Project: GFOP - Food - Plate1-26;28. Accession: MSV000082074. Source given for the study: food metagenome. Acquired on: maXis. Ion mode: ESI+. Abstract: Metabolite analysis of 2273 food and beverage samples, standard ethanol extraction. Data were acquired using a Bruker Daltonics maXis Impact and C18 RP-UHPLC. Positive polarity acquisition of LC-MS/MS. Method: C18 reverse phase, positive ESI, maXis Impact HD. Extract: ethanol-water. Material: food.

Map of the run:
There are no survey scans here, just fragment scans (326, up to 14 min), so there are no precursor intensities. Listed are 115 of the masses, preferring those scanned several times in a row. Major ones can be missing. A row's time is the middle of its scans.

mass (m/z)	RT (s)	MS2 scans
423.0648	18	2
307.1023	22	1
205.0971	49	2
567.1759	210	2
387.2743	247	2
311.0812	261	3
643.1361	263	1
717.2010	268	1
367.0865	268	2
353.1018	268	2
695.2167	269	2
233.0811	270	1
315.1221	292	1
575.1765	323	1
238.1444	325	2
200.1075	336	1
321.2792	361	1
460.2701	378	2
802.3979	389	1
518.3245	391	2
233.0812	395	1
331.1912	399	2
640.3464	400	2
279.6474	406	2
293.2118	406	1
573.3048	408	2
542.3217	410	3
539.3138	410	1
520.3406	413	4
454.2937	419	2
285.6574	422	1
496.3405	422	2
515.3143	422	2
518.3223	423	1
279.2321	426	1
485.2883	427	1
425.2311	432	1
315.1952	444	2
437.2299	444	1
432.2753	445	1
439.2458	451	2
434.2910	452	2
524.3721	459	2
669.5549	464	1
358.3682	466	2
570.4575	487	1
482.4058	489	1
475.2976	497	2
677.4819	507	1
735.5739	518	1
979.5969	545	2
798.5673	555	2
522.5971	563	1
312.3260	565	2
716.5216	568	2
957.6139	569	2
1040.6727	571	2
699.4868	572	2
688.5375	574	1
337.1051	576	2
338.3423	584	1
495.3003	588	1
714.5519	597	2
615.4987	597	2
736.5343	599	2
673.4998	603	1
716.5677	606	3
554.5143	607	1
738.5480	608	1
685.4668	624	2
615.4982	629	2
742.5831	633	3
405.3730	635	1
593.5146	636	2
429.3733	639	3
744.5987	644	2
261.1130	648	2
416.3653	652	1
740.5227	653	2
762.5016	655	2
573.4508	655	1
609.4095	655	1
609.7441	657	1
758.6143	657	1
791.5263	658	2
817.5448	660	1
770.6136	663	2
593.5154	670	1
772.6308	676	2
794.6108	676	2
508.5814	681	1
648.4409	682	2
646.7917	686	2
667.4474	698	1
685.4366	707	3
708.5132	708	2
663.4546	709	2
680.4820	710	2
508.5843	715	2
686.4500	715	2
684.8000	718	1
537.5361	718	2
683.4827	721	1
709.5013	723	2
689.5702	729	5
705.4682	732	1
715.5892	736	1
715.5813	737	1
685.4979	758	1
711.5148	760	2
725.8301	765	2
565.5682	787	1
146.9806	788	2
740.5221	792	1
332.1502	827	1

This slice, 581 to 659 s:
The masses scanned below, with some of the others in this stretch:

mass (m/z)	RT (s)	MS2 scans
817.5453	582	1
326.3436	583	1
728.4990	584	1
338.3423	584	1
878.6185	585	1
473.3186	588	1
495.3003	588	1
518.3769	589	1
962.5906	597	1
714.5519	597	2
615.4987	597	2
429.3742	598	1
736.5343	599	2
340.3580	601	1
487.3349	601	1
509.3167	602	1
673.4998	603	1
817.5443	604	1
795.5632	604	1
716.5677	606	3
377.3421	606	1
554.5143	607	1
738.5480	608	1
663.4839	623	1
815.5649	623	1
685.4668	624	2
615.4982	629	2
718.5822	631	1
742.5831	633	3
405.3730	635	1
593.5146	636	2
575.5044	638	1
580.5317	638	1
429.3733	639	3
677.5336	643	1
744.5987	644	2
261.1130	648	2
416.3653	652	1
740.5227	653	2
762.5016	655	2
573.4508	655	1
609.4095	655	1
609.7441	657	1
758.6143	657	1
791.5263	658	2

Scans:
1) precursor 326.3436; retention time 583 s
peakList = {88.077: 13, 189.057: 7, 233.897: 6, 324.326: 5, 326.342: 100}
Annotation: Best ion formula, uncertain: C21H44NO+. This scan alone may not settle the call.

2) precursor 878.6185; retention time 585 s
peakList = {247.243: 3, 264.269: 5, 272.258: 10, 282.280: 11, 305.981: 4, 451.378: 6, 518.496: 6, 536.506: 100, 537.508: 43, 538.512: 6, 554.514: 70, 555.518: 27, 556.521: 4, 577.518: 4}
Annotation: Tentatively the lipid Hex2Cer 34:1;O3 (C46H87NO14, [M+H]+).
Peak assignments:
  554.514 = C34H68NO4+
  536.506 = C34H66NO3+
  518.496 = C34H64NO2+
  282.280 = C18H36NO+
  264.269 = C18H34N+

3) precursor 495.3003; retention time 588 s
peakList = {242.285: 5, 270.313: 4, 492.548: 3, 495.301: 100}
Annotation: Ion formula C29H45NaO3P+; adduct and structure open. This ion alone may not settle the call.

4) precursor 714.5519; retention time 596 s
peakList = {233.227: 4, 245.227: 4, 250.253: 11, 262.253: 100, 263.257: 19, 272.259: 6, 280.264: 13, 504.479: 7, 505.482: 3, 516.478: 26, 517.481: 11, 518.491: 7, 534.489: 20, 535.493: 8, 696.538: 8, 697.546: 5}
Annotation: Tentatively the lipid HexCer 34:2;O3 (C40H75NO9, [M+H]+).
Peak assignments:
  534.489 = C34H64NO3+
  516.478 = C34H62NO2+
  504.479 = C33H62NO2+
  280.264 = C18H34NO+
  272.259 = C16H34NO2+
  262.253 = C18H32N+
  233.227 = C17H29+

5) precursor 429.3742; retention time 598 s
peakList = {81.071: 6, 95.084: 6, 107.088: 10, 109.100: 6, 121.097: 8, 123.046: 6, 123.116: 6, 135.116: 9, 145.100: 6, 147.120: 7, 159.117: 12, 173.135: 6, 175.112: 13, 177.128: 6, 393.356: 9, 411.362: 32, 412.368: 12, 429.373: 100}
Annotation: Ion formula C29H49O2+; adduct and structure open. This scan alone may not settle the call.

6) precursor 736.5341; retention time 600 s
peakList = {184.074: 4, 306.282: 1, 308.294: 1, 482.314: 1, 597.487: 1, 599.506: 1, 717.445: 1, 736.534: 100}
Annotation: Appears at about the same time as scan 4, and the two masses fit one molecule, C40H75NO9, as [M+H]+ there and [M+Na]+ here. Going by this scan only: Tentative formulas, best first: C40H75NNaO9+ 0.39.

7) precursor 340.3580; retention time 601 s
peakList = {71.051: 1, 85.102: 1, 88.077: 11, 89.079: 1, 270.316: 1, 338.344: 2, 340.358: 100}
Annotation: C22H46NO+; most likely C22H45NO as [M+H]+. No structure assigned. This scan alone may not settle the call.
Peak assignments:
  340.358 = C22H46NO+ (precursor)
  270.316 = C18H40N+ (loss of C4H6O)
  88.077 = C4H10NO+
  85.102 = C6H13+
Possible structures for C22H45NO [M+H]+ (probability):
  N-octadecylbutanamide, CCCCCCCCCCCCCCCCCCNC(=O)CCC 32%
  4-octadecylmorpholine, CCCCCCCCCCCCCCCCCCN1CCOCC1 4%
  Docosanamide, CCCCCCCCCCCCCCCCCCCCCC(N)=O 3%
  2-methyl-N-octadecylpropanamide, CCCCCCCCCCCCCCCCCCNC(=O)C(C)C 3%
  not listed 58%

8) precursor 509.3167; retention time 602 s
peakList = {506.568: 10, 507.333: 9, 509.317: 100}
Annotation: Ion formula C30H47NaO3P+; adduct and structure open. This ion alone may not settle the call.

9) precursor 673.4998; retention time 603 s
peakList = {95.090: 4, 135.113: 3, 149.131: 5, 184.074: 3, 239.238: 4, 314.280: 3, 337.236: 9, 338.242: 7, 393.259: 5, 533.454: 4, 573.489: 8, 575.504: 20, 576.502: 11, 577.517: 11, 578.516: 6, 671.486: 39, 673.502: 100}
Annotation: Best ion formula, uncertain: C39H70NaO7+. This scan alone may not settle the call.

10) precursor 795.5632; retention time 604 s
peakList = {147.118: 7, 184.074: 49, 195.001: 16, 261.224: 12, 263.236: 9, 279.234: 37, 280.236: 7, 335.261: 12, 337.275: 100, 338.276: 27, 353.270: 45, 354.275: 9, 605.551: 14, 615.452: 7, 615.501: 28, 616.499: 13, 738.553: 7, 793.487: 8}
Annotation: Precursor loses C6H12O6 to 615.501. Fragments with one fitting formula: 147.118 C11H15+.

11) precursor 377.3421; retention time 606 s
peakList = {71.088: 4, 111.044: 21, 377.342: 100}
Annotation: C25H45O2+; most likely C25H44O2 as [M+H]+. No structure assigned.
Peak assignments:
  377.342 = C25H45O2+ (precursor)
  111.044 = C6H7O2+
Possible structures for C25H44O2 [M+H]+ (probability):
  4-nonadecoxyphenol, CCCCCCCCCCCCCCCCCCCOc1ccc(O)cc1 9%
  3-nonadecoxyphenol, CCCCCCCCCCCCCCCCCCCOc1cccc(O)c1 5%
  not listed 86%

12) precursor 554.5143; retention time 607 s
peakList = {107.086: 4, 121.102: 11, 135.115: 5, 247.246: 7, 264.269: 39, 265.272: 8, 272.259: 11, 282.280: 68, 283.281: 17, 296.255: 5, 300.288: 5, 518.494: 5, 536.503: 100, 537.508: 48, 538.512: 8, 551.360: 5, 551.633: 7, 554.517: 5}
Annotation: Ion formula C34H68NO4+; adduct and structure open.

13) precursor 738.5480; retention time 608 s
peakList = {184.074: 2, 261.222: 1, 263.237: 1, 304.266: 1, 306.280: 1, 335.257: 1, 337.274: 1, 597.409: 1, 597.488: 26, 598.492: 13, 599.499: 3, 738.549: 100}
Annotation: Tentatively the lipid HexCer 34:1;O3 (C40H77NO9, [M+Na]+). This ion alone may not settle the call.
Peak assignments:
  738.549 = C40H77NNaO9+ (precursor)
  335.257 = C19H36NaO3+
  306.280 = C20H36NO+
  304.266 = C20H34NO+
  263.237 = C18H31O+

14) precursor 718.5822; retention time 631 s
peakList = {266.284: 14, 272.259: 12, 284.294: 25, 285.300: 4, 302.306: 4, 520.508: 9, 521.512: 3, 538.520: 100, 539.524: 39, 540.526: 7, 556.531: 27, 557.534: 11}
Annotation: Tentatively the lipid HexCer 34:0;O3 (C40H79NO9, [M+H]+).
Peak assignments:
  556.531 = C34H70NO4+
  538.520 = C34H68NO3+
  302.306 = C18H40NO2+
  272.259 = C16H34NO2+
  266.284 = C18H36N+

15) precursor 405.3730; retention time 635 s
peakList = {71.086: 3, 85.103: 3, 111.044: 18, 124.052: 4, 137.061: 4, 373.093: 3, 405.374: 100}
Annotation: Likely 5-henicosylbenzene-1,3-diol, CCCCCCCCCCCCCCCCCCCCCc1cc(O)cc(O)c1 or a close isomer (C27H48O2, [M+H]+). Likely class: Phenols.
Peak assignments:
  405.374 = C27H49O2+ (precursor)
  137.061 = C8H9O2+
  124.052 = C7H8O2+•
  111.044 = C6H7O2+
  71.086 = C5H11+

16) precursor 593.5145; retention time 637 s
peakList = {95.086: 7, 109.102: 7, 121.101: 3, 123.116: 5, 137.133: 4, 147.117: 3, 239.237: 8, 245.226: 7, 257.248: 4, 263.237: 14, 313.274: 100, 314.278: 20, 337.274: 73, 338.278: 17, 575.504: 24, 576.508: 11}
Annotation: Best ion formula, uncertain: C37H69O5+.
Peak assignments:
  575.504 = C37H67O4+ (loss of H2O)
  337.274 = C21H37O3+
  313.274 = C19H37O3+
  263.237 = C18H31O+
  257.248 = C16H33O2+
  245.226 = C18H29+
  239.237 = C16H31O+
  137.133 = C10H17+
  123.116 = C9H15+
  109.102 = C8H13+
  95.086 = C7H11+

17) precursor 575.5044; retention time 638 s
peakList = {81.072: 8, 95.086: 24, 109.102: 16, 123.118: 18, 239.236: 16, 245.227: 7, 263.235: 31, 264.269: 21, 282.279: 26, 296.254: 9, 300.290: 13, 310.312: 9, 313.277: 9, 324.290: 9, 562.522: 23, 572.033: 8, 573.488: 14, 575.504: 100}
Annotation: Best ion formula, uncertain: C37H67O4+. This scan alone may not settle the call.

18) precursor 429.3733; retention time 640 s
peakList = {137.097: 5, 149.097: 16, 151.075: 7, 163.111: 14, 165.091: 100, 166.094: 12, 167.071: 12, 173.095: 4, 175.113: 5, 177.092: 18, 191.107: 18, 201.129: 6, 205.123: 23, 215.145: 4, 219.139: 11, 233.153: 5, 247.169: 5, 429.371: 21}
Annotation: Best ion formula, uncertain: C29H49O2+.
Peak assignments:
  429.371 = C29H49O2+ (precursor)
  247.169 = C16H23O2+
  233.153 = C15H21O2+
  219.139 = C14H19O2+
  205.123 = C13H17O2+
  191.107 = C12H15O2+
  177.092 = C11H13O2+
  175.113 = C12H15O+
  165.091 = C10H13O2+
  163.111 = C11H15O+
  151.075 = C9H11O2+
  149.097 = C10H13O+
  137.097 = C9H13O+

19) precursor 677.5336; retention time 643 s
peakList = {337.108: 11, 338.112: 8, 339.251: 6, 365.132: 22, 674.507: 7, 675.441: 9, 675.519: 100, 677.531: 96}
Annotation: Ion formula C39H74NaO7+; adduct and structure open. This scan alone may not settle the call.

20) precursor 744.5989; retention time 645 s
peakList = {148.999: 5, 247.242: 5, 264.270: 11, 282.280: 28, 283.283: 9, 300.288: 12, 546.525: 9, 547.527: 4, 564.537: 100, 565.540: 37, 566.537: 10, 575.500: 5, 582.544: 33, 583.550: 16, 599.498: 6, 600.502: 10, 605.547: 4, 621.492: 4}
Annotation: Tentatively the lipid HexCer 36:1;O3 (C42H81NO9, [M+H]+). This scan alone may not settle the call.
Peak assignments:
  564.537 = C36H70NO3+
  546.525 = C36H68NO2+
  282.280 = C18H36NO+
  264.270 = C18H34N+
  247.242 = C18H31+

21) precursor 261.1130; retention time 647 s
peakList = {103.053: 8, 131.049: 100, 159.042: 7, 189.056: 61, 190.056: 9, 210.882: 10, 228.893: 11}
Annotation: C15H17O4+; most likely C15H16O4 as [M+H]+. No structure assigned. Likely class: Coumarins and derivatives.
Peak assignments:
  189.056 = C11H9O3+ (loss of C4H8O)
  131.049 = C9H7O+
Possible structures (probability):
  Meranzin, COc1ccc2ccc(=O)oc2c1CC(O)C(C)(C)O as [M+H-H2O]+ 13%
  Isomeranzin, COc1ccc2ccc(=O)oc2c1CC(=O)C(C)C as [M+H]+ 9%
  Meranzin, COc1ccc2ccc(=O)oc2c1CC1OC1(C)C as [M+H]+ 8%
  not listed 70%

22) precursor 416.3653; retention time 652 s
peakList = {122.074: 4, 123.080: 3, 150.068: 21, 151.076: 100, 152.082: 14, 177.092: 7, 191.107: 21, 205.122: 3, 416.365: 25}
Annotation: Tentative formulas, best first: C24H51NO2P+ 0.09. Fragments with one fitting formula: 151.076 C9H11O2+.

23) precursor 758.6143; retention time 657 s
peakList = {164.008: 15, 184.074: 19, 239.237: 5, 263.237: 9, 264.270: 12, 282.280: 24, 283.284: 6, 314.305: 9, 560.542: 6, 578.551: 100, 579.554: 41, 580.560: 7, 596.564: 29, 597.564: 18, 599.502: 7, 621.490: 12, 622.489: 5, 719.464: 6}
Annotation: Tentatively the lipid HexCer 37:1;O3 (C43H83NO9, [M+H]+).
Peak assignments:
  622.489 = C33H68NO9+
  597.564 = C41H73O2+
  596.564 = C37H74NO4+
  578.551 = C37H72NO3+
  560.542 = C37H70NO2+
  282.280 = C18H36NO+
  264.270 = C18H34N+
  239.237 = C16H31O+

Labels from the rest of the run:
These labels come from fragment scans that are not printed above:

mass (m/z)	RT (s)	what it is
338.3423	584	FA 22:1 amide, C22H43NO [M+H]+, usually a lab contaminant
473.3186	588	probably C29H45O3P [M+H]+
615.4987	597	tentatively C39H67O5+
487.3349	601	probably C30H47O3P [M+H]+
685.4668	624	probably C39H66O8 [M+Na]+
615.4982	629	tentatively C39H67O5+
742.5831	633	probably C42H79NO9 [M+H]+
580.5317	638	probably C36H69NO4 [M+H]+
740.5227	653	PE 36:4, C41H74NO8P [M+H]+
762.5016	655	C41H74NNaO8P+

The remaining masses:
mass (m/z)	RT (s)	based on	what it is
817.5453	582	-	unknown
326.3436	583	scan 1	tentatively C21H44NO+
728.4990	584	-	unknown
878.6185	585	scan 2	tentatively Hex2Cer 34:1;O3, C46H87NO14 [M+H]+
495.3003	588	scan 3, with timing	probably [M+Na]+ of the molecule that gives 473.3186 (C29H45O3P)
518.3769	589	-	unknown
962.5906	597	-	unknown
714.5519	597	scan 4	tentatively HexCer 34:2;O3, C40H75NO9 [M+H]+
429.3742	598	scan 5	probably C29H49O2+
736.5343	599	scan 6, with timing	probably [M+Na]+ of the molecule that gives 714.5519 (tentatively HexCer 34:2;O3)
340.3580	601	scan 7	probably C22H45NO [M+H]+
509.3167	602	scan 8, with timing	probably [M+Na]+ of the molecule that gives 487.3349 (C30H47O3P)
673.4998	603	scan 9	tentatively C39H70NaO7+
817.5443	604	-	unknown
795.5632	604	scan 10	unknown
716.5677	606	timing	probably [M+H]+ of the molecule that gives 738.5480 (tentatively HexCer 34:1;O3)
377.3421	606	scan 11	probably C25H44O2 [M+H]+
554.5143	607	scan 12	probably C34H68NO4+
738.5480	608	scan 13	tentatively HexCer 34:1;O3, C40H77NO9 [M+Na]+
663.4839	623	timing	probably [M+H]+ of the molecule that gives 685.4668 (C39H66O8)
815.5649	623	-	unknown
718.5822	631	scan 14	tentatively HexCer 34:0;O3, C40H79NO9 [M+H]+
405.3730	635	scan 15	likely 5-henicosylbenzene-1,3-diol or an isomer, C27H48O2 [M+H]+
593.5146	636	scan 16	tentatively C37H69O5+
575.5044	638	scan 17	tentatively C37H67O4+
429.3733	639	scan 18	tentatively C29H49O2+
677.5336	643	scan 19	probably C39H74NaO7+
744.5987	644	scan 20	tentatively HexCer 36:1;O3, C42H81NO9 [M+H]+
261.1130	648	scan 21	probably C15H16O4 [M+H]+
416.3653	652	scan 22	unknown
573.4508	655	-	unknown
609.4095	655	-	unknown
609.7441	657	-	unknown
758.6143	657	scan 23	tentatively HexCer 37:1;O3, C43H83NO9 [M+H]+
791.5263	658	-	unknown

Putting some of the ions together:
- At 588 s, 2 masses probably come from one molecule, C29H45O3P: 473.3186 [M+H]+ and 495.3003 [M+Na]+.
- At 597 s, 2 masses probably come from one molecule, tentatively HexCer 34:2;O3 (C40H75NO9): 714.5519 [M+H]+ and 736.5343 [M+Na]+.
- At 601 s, 2 masses probably come from one molecule, C30H47O3P: 487.3349 [M+H]+ and 509.3167 [M+Na]+.
- At 608 s, 2 masses probably come from one molecule, tentatively HexCer 34:1;O3 (C40H77NO9): 738.5480 [M+Na]+ and 716.5677 [M+H]+.
- At 624 s, 2 masses probably come from one molecule, C39H66O8: 685.4668 [M+Na]+ and 663.4839 [M+H]+.